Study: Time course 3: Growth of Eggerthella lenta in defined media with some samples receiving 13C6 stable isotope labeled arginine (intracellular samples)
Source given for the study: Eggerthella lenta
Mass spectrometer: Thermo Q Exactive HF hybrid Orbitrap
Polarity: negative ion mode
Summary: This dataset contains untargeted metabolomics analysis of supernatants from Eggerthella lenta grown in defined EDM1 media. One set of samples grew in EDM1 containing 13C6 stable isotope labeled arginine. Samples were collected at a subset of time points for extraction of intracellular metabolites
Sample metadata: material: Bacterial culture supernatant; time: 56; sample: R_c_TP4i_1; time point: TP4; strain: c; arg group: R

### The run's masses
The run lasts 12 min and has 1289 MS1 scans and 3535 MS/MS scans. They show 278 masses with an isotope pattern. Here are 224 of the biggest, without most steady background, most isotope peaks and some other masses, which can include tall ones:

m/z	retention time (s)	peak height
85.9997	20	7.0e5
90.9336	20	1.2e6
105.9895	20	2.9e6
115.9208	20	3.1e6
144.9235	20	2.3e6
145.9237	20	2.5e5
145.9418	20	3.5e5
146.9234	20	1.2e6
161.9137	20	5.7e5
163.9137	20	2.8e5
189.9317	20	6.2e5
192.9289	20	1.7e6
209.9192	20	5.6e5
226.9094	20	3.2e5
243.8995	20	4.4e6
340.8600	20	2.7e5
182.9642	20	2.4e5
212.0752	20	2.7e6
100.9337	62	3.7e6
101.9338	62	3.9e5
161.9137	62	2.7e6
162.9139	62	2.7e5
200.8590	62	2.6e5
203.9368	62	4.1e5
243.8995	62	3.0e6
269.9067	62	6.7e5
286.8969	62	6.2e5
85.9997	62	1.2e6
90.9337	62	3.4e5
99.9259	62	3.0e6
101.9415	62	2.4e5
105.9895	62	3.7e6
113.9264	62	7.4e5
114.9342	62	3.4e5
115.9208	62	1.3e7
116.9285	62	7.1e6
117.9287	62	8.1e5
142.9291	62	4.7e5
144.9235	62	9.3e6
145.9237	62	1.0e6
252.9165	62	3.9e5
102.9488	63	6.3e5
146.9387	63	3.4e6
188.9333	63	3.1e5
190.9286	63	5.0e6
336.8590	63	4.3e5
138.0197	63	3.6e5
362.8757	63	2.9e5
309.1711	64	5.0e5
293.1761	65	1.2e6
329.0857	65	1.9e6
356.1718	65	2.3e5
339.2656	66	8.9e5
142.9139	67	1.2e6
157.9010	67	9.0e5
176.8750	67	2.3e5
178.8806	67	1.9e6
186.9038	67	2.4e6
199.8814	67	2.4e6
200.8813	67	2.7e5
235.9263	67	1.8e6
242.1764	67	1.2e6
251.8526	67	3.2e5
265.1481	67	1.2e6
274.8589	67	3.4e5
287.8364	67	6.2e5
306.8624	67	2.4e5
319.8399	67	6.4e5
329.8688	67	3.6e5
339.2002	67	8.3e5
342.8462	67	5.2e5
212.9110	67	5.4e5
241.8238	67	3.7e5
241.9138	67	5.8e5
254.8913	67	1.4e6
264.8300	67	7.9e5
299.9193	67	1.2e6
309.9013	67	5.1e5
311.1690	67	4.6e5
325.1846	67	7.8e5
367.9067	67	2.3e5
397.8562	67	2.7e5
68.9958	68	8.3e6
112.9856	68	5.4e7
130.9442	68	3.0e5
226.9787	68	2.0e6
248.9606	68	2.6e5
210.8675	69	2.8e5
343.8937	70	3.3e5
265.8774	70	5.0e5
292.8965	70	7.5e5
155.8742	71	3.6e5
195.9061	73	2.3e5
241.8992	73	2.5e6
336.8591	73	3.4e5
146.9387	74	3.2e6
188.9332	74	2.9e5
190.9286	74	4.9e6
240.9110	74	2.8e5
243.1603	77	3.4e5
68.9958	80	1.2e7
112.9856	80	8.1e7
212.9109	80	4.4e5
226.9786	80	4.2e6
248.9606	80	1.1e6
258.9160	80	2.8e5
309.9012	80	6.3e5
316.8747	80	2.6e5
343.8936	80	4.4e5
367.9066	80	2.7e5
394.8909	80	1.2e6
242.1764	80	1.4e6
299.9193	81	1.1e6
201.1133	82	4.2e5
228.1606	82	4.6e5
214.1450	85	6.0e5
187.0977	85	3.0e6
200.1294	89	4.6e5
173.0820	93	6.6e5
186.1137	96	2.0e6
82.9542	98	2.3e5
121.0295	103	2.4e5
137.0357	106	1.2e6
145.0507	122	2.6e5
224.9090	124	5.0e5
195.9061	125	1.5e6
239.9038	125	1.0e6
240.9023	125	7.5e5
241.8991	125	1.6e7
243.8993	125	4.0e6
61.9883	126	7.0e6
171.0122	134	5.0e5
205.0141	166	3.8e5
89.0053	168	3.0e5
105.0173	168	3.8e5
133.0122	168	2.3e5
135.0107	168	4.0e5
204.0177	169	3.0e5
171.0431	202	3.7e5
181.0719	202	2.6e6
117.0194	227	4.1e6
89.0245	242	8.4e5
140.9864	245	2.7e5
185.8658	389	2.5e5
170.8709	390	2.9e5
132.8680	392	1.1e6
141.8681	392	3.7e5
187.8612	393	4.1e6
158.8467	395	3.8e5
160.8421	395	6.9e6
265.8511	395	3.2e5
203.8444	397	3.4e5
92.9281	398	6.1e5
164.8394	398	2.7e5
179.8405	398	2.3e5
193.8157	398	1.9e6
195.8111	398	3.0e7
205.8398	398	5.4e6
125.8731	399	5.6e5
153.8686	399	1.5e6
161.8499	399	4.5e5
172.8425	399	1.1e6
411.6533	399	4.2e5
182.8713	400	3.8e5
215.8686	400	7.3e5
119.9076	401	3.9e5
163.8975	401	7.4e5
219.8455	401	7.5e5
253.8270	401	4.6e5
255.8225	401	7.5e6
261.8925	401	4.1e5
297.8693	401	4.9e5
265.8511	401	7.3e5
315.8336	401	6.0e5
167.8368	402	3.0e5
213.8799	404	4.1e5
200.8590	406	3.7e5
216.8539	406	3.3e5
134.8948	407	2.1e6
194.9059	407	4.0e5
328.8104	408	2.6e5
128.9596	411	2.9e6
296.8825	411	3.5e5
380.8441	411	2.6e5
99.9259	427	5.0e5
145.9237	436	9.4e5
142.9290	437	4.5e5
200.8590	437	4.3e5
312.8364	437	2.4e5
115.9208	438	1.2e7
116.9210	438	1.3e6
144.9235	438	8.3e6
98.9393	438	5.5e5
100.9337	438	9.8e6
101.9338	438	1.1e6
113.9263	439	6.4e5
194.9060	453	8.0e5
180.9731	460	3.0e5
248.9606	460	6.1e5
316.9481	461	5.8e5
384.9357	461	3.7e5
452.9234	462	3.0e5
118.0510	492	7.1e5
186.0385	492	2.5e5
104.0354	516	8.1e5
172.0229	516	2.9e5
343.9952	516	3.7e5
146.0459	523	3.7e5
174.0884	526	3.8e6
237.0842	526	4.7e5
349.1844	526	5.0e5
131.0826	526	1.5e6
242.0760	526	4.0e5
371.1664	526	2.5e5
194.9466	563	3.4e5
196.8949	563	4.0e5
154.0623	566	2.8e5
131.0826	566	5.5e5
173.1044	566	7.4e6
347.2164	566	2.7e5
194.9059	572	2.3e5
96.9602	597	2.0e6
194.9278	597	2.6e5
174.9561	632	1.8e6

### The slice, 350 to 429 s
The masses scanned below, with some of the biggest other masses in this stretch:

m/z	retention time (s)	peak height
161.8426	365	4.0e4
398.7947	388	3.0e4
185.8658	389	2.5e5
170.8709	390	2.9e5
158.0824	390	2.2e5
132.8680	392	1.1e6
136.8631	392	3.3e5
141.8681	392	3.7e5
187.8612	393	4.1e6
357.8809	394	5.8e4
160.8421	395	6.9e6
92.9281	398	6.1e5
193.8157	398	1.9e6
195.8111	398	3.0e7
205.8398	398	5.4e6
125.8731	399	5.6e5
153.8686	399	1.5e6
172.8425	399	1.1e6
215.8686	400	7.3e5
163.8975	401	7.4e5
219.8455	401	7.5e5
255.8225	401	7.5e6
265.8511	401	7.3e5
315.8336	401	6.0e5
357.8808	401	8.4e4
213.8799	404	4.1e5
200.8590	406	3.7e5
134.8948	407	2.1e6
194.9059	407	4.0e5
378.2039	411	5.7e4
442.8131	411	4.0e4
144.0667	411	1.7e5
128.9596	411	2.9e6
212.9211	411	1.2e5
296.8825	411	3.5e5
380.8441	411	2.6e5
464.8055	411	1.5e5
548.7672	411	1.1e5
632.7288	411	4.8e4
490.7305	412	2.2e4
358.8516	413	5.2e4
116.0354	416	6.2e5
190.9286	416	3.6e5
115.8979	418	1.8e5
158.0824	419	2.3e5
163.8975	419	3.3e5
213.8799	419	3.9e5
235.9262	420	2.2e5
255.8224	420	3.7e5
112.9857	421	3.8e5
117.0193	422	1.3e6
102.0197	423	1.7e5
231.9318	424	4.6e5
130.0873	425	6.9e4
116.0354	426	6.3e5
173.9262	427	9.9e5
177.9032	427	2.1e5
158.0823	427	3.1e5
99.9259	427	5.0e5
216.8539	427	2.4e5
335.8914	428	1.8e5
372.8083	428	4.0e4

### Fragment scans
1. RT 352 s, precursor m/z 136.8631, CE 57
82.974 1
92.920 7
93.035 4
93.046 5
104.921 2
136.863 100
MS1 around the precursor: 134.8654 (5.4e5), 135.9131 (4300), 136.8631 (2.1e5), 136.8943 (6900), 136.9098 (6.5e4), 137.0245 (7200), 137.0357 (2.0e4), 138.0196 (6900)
No confident formula. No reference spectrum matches.

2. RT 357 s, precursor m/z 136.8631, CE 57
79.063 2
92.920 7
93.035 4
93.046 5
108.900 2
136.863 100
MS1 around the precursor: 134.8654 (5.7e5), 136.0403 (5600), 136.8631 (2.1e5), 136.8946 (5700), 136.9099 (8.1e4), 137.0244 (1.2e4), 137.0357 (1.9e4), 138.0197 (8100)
No confident formula. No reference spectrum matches.

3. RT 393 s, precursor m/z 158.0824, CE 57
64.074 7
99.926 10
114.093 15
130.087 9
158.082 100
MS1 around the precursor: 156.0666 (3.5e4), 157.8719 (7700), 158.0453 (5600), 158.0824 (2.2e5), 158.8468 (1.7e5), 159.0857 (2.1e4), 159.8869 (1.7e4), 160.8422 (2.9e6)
Ion C7H12NO3-, likely [M-H]- of C7H13NO3; structure open. Estimated probability 0.98.
Candidates for C7H13NO3 [M-H]-, with the chance of each:
0.09 3-amino-5-methyl-2-oxohexanoic acid, CC(C)CC(N)C(=O)C(=O)O
0.09 2-formamido-4-methylpentanoic acid, CC(C)CC(NC=O)C(=O)O
0.06 2-formamido-3-methylpentanoic acid, CCC(C)C(NC=O)C(=O)O
0.05 3-amino-4-methyl-2-oxohexanoic acid, CCC(C)C(N)C(=O)C(=O)O
0.05 2-(2-methylbutylamino)-2-oxoacetic acid, CCC(C)CNC(=O)C(=O)O
0.66 none of these
Assigned peaks:
114.093 C6H12NO- loss of CO2
130.087 C6H12NO2- loss of CO
158.082 C7H12NO3- precursor

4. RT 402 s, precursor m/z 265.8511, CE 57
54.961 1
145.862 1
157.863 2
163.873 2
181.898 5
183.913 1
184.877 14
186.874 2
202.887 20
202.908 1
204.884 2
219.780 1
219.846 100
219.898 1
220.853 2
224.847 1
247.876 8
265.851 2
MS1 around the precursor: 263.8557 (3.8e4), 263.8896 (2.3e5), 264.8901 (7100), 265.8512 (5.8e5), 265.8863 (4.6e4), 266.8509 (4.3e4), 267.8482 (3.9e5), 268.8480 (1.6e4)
Likely inorganic or metal-containing ion. Estimated probability 0.80.

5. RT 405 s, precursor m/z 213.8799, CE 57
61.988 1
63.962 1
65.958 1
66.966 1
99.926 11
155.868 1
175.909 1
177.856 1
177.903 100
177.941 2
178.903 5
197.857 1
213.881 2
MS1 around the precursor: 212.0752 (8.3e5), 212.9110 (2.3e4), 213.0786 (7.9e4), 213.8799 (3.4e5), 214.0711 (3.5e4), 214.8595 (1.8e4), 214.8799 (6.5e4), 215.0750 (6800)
Likely inorganic or metal-containing ion. Estimated probability 0.80.

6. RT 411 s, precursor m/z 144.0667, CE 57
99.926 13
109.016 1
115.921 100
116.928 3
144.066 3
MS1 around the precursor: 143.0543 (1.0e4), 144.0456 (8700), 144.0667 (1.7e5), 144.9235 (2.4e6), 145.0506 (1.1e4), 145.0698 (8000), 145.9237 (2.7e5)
Best ion formula, uncertain: C6H10NO3-. A better scan would help confirm this. Much of the strong signal is not assigned to this ion.

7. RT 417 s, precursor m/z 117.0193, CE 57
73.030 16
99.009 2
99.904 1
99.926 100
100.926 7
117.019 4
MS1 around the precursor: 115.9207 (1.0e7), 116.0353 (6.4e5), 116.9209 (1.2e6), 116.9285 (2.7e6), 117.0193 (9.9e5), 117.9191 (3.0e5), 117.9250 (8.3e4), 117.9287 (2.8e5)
Composition C4H5O4-; not identified further. The spectrum may be mixed.

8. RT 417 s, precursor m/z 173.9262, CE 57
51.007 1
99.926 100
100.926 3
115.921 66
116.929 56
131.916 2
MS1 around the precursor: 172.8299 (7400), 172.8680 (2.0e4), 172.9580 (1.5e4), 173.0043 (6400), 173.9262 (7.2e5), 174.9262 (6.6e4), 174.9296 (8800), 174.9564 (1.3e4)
Likely metal adduct ion. Estimated probability 0.86.

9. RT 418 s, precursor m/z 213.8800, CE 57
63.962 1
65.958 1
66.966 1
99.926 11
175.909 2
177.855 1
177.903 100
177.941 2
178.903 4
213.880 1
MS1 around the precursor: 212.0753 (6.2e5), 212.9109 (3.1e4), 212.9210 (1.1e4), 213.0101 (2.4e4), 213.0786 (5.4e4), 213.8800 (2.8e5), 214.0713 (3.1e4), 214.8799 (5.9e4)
Likely inorganic or metal-containing ion. Estimated probability 0.80.

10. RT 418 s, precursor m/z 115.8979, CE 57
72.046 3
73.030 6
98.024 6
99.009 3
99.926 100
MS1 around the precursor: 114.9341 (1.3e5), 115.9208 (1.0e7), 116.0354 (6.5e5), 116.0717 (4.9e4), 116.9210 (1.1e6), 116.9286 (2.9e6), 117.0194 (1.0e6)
No confident formula. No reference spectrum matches. The spectrum may be mixed.

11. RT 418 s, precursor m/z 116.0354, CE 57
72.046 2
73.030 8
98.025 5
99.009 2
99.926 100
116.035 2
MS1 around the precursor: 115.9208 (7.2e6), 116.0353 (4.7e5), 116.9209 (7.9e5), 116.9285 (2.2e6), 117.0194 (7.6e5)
Composition C4H6NO3-; not identified further. Much of the strong signal is not assigned to this ion. The spectrum may be mixed.

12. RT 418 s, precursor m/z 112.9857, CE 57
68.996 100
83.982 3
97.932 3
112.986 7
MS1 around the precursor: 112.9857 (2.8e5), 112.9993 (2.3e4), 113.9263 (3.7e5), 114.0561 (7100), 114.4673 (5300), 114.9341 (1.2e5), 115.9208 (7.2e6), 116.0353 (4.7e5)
Tentatively Trifluoroacetic acid, O=C(O)C(F)(F)F (C2HF3O2, [M-H]-). Estimated probability 0.65. Class: Carboxylic acids and derivatives.
Candidates for C2HF3O2 [M-H]-, with the chance of each:
0.65 Trifluoroacetic acid, O=C(O)C(F)(F)F
0.06 2,2-difluoro-2-hydroxyacetyl fluoride, O=C(F)C(O)(F)F
0.04 difluoromethyl carbonofluoridate, O=C(F)OC(F)F
0.25 none of these
Assigned peaks:
68.996 CF3- loss of CO2
112.986 C2F3O2- precursor

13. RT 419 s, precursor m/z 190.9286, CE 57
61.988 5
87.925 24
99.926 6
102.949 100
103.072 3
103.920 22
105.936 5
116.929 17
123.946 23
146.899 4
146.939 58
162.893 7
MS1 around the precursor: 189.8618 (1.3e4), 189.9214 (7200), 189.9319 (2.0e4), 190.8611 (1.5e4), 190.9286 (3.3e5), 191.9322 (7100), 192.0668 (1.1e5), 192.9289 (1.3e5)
Likely inorganic or metal-containing ion. Estimated probability 0.80.

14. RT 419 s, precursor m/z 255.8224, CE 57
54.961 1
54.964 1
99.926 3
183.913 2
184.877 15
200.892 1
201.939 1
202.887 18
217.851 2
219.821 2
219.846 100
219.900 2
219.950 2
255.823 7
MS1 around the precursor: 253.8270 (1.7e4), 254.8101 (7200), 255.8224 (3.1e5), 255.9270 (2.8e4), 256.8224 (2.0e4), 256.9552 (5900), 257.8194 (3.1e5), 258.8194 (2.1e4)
Likely inorganic or metal-containing ion. Estimated probability 0.80.

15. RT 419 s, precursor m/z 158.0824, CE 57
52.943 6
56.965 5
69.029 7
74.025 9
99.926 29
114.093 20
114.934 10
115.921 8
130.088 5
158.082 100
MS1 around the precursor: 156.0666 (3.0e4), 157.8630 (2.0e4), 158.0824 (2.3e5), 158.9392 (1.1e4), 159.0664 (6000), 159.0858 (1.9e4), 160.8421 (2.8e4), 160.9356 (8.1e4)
Best ion formula, uncertain: C7H12NO3-.

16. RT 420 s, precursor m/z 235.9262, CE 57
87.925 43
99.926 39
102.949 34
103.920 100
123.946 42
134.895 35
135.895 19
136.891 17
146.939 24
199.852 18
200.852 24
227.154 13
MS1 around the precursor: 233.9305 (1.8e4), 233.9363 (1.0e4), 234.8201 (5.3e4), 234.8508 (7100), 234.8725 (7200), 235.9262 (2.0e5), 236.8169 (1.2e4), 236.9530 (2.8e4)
Likely inorganic or metal-containing ion. Estimated probability 0.80.

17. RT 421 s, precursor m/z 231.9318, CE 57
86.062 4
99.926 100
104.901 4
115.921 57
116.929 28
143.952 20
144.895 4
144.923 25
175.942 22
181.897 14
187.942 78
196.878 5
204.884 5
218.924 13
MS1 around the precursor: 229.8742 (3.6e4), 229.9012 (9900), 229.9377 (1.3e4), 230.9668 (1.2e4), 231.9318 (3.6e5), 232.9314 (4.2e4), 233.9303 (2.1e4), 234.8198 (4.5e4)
Likely inorganic or metal-containing ion. Estimated probability 0.80.

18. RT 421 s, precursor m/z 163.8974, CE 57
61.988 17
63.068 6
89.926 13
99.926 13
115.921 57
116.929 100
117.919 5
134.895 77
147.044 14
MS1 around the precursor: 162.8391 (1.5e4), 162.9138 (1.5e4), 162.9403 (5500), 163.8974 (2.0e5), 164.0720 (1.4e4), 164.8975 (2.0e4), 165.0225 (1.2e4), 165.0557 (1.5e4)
Likely inorganic or metal-containing ion. Estimated probability 0.80.

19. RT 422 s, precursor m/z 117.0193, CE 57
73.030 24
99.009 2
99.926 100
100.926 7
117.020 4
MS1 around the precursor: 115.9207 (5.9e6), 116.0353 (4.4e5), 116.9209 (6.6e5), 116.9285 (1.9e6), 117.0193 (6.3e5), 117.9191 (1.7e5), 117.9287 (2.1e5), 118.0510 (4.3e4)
Composition C4H5O4-; not identified further. The spectrum may be mixed.

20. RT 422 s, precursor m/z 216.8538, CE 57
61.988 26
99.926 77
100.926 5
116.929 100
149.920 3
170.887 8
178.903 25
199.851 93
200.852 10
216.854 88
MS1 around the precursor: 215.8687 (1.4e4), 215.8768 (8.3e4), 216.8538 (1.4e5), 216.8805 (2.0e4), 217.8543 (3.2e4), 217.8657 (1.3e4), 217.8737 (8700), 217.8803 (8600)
Likely inorganic or metal-containing ion. Estimated probability 0.80.

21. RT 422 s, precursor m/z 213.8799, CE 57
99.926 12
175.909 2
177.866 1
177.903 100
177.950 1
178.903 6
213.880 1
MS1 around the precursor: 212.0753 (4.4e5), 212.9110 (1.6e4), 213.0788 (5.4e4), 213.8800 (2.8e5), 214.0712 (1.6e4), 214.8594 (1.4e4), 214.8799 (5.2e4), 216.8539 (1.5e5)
Likely inorganic or metal-containing ion. Estimated probability 0.80.

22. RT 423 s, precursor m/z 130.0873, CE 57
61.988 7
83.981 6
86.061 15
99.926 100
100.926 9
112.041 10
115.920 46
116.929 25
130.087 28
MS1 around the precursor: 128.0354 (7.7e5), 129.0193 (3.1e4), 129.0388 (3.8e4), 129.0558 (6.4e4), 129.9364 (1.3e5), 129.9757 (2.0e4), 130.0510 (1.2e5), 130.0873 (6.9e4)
Best ion formula, uncertain: C6H12NO2-. A better scan would help confirm this. Much of the strong signal is not assigned to this ion. The spectrum may be mixed.

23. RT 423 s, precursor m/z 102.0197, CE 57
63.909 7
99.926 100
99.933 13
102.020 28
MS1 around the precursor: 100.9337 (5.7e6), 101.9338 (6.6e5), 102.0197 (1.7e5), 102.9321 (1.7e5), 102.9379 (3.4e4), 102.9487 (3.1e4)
Composition C3H4NO3-; not identified further. A better scan would help confirm this. The spectrum may be mixed.

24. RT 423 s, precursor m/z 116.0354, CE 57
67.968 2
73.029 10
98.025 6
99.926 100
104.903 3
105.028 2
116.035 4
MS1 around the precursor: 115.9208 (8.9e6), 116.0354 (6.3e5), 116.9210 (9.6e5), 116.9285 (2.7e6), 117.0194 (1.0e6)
Composition C4H6NO3-; not identified further. Much of the strong signal is not assigned to this ion. The spectrum may be mixed.

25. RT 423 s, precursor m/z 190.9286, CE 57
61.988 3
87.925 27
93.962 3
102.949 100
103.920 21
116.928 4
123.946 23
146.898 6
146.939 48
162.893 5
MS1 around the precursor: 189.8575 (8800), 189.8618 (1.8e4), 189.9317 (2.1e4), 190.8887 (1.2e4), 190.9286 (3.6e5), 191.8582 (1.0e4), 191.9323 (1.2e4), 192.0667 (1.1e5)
Likely inorganic or metal-containing ion. Estimated probability 0.80.

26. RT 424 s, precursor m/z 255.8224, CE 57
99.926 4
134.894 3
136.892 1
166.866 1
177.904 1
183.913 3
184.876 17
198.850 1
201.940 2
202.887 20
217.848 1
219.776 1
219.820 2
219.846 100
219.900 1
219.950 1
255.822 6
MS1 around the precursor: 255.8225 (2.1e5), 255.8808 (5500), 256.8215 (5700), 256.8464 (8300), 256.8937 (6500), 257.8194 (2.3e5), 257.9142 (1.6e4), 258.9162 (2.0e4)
Likely inorganic or metal-containing ion. Estimated probability 0.80.

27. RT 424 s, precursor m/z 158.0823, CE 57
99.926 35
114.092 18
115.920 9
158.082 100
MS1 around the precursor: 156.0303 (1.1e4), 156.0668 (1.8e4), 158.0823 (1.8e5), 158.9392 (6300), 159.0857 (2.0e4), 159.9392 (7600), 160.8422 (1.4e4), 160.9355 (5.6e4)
Best ion formula, uncertain: C7H12NO3-.

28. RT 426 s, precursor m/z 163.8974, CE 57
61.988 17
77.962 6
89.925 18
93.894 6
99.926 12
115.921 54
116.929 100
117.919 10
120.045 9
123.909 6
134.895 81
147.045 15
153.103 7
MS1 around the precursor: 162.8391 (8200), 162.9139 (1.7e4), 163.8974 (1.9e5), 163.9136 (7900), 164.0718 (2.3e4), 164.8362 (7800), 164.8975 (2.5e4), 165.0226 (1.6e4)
Likely inorganic or metal-containing ion. Estimated probability 0.80.

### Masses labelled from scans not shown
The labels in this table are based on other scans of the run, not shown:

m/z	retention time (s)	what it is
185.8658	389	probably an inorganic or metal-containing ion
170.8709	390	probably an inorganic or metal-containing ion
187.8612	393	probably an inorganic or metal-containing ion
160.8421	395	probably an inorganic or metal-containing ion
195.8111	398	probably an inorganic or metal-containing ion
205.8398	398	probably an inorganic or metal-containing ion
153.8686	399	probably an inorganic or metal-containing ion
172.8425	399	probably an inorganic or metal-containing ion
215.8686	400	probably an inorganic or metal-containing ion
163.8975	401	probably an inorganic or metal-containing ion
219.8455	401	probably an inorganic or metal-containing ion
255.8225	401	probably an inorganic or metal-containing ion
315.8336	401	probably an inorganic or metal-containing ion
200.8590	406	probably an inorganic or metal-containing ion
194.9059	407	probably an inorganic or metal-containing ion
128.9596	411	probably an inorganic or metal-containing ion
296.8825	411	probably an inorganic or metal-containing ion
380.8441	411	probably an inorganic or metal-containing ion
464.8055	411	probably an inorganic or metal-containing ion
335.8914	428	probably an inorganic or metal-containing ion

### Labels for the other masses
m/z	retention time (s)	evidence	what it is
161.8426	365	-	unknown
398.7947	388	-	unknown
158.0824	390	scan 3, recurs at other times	probably C7H13NO3 [M-H]- (perhaps background, or a peak's tail)
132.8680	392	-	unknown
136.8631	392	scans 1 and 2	unknown
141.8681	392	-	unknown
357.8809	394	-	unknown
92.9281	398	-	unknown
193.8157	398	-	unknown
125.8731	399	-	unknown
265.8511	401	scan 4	probably an inorganic or metal-containing ion
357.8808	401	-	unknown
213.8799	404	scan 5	probably an inorganic or metal-containing ion
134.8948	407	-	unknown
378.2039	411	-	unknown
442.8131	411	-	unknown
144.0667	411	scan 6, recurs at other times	tentatively C6H10NO3- (the spectrum may be mixed) (perhaps background, or a peak's tail)
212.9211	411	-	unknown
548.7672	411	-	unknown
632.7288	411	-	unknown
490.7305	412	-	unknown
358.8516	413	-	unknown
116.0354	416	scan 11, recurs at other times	probably C4H6NO3- (the spectrum may be mixed) (perhaps background, or a peak's tail)
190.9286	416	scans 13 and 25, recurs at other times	probably an inorganic or metal-containing ion (perhaps background, or a peak's tail)
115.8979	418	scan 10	unknown
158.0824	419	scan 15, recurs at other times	tentatively C7H12NO3- (perhaps background, or a peak's tail)
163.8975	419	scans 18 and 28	probably an inorganic or metal-containing ion
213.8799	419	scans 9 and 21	probably an inorganic or metal-containing ion
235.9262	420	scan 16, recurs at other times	probably an inorganic or metal-containing ion (perhaps background, or a peak's tail)
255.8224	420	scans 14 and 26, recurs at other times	probably an inorganic or metal-containing ion (perhaps background, or a peak's tail)
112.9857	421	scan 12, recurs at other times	tentatively Trifluoroacetic acid, C2HF3O2 [M-H]-, usually a lab contaminant (perhaps background, or a peak's tail)
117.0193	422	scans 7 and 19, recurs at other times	probably C4H5O4- (the spectrum may be mixed) (perhaps background, or a peak's tail)
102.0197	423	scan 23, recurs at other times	probably C3H4NO3- (the spectrum may be mixed) (perhaps background, or a peak's tail)
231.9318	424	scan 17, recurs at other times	probably an inorganic or metal-containing ion (perhaps background, or a peak's tail)
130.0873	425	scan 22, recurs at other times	tentatively C6H12NO2- (the spectrum may be mixed) (perhaps background, or a peak's tail)
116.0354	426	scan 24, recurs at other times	probably C4H6NO3- (the spectrum may be mixed) (perhaps background, or a peak's tail)
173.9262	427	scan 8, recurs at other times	probably a metal adduct ion (perhaps background, or a peak's tail)
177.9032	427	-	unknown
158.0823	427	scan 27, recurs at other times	tentatively C7H12NO3- (perhaps background, or a peak's tail)
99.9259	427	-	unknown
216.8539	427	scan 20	probably an inorganic or metal-containing ion
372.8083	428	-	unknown